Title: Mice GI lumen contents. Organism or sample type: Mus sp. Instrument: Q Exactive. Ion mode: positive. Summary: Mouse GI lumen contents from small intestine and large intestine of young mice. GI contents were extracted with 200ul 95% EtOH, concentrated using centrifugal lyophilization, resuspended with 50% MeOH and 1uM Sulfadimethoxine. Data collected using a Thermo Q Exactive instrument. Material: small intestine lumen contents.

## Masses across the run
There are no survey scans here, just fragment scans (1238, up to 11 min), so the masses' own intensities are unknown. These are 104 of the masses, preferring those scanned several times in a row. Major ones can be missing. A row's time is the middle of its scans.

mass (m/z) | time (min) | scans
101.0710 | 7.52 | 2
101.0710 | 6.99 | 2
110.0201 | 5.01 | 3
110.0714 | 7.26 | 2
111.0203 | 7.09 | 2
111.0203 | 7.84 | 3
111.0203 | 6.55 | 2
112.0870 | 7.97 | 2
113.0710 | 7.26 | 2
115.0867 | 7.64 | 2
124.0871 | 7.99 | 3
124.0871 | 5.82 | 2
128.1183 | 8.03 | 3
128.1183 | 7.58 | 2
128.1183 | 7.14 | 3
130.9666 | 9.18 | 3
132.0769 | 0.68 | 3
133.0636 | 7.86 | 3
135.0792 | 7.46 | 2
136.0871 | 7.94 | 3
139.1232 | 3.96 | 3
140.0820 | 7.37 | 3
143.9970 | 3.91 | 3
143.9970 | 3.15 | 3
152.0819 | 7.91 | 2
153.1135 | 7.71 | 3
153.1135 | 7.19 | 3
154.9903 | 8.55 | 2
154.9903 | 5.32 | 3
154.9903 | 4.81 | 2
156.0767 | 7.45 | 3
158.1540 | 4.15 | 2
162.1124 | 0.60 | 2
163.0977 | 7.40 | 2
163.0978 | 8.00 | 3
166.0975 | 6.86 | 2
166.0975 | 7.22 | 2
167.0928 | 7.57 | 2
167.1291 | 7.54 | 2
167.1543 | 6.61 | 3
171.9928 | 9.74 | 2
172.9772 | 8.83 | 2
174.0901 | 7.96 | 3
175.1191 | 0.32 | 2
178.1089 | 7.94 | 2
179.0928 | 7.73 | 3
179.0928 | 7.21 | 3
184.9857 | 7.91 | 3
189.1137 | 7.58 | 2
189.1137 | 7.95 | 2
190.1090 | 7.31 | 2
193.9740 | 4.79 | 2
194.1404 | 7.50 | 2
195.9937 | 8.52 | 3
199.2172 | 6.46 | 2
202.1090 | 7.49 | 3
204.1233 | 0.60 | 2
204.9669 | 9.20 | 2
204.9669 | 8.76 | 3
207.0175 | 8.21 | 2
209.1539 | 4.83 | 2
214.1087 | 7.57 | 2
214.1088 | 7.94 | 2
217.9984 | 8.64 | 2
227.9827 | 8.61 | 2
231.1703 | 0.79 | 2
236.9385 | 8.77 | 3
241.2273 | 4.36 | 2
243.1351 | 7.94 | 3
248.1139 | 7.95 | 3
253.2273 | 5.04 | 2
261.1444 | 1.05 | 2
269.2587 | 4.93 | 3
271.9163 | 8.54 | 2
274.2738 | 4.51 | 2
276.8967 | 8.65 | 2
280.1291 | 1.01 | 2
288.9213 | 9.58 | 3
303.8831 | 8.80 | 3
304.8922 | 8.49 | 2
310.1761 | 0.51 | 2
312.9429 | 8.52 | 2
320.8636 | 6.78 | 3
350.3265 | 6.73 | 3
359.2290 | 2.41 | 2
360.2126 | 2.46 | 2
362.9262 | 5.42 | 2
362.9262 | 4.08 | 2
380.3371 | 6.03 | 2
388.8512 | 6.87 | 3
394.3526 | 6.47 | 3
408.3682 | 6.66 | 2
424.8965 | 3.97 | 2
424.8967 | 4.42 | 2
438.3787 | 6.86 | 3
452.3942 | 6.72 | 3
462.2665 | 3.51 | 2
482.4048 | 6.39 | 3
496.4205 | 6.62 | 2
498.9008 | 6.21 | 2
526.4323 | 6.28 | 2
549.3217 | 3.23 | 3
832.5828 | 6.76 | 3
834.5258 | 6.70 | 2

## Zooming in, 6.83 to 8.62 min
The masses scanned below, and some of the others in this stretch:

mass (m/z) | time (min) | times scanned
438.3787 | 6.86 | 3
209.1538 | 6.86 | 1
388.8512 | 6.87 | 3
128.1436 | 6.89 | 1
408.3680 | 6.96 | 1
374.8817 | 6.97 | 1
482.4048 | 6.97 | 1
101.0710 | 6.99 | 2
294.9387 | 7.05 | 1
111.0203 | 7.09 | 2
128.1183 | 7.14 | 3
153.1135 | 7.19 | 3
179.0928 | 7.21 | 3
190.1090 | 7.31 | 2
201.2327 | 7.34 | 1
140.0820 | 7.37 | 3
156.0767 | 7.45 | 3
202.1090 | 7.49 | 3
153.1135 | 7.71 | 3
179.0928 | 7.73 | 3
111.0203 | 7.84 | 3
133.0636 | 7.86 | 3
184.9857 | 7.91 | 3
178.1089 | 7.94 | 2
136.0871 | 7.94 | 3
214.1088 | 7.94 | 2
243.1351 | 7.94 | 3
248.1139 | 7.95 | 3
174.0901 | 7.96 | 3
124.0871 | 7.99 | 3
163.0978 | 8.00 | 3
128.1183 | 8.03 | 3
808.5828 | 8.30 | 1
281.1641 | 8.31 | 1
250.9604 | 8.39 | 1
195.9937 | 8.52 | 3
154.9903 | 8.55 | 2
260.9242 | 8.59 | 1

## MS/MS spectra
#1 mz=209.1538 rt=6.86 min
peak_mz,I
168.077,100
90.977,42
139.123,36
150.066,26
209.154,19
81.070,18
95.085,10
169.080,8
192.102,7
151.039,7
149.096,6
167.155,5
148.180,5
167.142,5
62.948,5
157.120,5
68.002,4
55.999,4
The ion is C13H21O2+. This scan alone may not settle the call. Some main peaks are unassigned, so the spectrum may be mixed.

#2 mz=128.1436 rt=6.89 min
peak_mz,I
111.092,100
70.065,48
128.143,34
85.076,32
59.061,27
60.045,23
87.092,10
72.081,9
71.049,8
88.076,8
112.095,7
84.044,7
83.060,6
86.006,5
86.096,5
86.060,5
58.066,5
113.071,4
Ion C8H18N+, likely [M+H]+ of C8H17N; structure open. Some main peaks are unassigned, so the spectrum may be mixed.

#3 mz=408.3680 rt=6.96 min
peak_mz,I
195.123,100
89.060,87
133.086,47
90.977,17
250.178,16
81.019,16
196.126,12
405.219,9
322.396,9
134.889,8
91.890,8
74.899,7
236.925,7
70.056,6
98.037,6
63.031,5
Tentatively 2-[2-[2-(2-tetradecoxyethoxy)ethoxy]ethoxy]ethanol, CCCCCCCCCCCCCCOCCOCCOCCOCCO or a related isomer (C22H46O5, [M+NH4]+). Likely class: Organooxygen compounds.
Annotated peaks: 195.123 C8H19O5+

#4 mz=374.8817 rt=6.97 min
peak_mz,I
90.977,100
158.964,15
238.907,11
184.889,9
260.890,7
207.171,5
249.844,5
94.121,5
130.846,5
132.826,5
Likely inorganic or metal-containing ion.

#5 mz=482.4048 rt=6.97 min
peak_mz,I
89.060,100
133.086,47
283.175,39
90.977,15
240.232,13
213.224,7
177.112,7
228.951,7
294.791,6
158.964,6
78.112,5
Ion C25H56NO7+, likely [M+NH4]+ of C25H52O7; structure open.
Annotated peaks: 240.232 C15H30NO+; 283.175 C12H27O7+
Ranked candidates for C25H52O7 [M+NH4]+: CCCCCCCCCCCCCOCCOCCOCCOCCOCCOCCO: 23%; CCCCCCCCCCCC(C)OCCOCCOCCOCCOCCOCCO (in silico): 9%; none of these: 68%

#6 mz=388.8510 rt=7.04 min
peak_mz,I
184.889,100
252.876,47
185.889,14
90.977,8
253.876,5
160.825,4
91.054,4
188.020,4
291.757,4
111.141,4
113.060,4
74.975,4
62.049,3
Likely inorganic or metal-containing ion.

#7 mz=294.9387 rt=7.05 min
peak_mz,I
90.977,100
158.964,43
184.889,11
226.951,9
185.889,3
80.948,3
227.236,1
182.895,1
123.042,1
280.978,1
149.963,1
Likely salt cluster ion.

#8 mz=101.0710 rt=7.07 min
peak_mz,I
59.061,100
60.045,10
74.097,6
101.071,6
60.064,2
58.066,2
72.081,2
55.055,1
Ion C4H9N2O+, likely [M+H]+ of C4H8N2O; structure open.
Annotated peaks: 59.061 C2H7N2+; 60.045 C2H6NO+; 101.071 C4H9N2O+ precursor
Ranked candidates for C4H8N2O [M+H]+: N-(1-aminoethylidene)acetamide, CC(=O)N=C(C)N: 20%; N-(methyliminomethyl)acetamide, CN=CNC(C)=O: 5%; none of these: 75%

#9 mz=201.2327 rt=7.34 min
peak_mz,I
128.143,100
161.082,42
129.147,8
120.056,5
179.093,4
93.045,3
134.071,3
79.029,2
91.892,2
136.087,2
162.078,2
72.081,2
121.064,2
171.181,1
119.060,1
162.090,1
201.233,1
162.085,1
Ion C12H29N2+, likely [M+H]+ of C12H28N2; structure open.
Annotated peaks: 128.143 C8H18N+; 201.233 C12H29N2+ precursor
Ranked candidates for C12H28N2 [M+H]+: N,N,N',N'-tetraethylbutane-1,4-diamine, CCN(CC)CCCCN(CC)CC: 28%; none of these: 72%

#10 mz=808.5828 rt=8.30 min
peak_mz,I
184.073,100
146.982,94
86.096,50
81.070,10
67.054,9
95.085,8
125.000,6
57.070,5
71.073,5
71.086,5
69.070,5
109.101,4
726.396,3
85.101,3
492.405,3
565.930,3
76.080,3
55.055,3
Tentative composition C44H84NNaO8P+.
Annotated peaks: 57.070 C4H9+; 67.054 C5H7+; 69.070 C5H9+; 71.086 C5H11+; 81.070 C6H9+; 86.096 C5H12N+; 95.085 C7H11+; 146.982 C2H5NaO4P+

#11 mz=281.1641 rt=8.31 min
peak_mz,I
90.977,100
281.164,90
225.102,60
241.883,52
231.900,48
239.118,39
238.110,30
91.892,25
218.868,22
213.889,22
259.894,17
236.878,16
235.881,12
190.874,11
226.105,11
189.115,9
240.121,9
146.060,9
Likely inorganic or metal-containing ion. This scan alone may not settle the call.

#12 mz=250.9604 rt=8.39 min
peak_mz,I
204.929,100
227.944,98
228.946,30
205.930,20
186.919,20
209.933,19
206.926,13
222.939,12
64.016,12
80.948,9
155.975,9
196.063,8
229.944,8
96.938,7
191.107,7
Likely inorganic or metal-containing ion.

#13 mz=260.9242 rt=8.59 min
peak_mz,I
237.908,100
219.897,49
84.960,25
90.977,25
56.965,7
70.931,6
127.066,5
Likely inorganic or metal-containing ion.

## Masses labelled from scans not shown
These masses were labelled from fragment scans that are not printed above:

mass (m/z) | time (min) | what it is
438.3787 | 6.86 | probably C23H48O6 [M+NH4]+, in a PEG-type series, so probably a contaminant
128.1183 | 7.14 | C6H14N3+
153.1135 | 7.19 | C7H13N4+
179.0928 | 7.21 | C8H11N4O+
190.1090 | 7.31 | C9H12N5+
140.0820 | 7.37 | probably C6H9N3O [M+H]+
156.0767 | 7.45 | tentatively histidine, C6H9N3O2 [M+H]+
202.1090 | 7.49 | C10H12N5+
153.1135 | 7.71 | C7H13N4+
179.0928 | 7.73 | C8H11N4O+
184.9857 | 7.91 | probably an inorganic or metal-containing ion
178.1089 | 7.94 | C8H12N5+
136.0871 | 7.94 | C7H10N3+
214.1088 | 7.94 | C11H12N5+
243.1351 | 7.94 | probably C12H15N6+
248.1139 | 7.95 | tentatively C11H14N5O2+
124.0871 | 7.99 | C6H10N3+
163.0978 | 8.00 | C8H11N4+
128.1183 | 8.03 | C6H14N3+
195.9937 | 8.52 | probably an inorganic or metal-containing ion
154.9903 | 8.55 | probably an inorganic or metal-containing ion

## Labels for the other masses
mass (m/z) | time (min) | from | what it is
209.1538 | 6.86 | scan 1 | probably C13H21O2+ (the spectrum may be mixed)
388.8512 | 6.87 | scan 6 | probably an inorganic or metal-containing ion
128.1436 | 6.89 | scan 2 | probably C8H17N [M+H]+ (the spectrum may be mixed)
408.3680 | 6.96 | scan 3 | tentatively 2-[2-[2-(2-tetradecoxyethoxy)ethoxy]ethoxy]ethanol or an isomer, C22H46O5 [M+NH4]+, usually a lab contaminant
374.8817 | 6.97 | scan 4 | probably an inorganic or metal-containing ion
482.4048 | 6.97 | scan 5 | probably C25H52O7 [M+NH4]+, in a PEG-type series, so probably a contaminant
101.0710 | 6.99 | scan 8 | probably C4H8N2O [M+H]+
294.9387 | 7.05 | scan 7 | probably a salt cluster ion
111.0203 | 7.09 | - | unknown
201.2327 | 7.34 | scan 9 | probably C12H28N2 [M+H]+
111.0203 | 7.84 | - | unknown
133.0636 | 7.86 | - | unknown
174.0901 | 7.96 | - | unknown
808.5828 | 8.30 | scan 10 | tentatively C44H84NNaO8P+
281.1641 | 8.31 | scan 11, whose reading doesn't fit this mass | unknown
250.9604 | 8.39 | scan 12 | probably an inorganic or metal-containing ion
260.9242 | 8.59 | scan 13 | probably an inorganic or metal-containing ion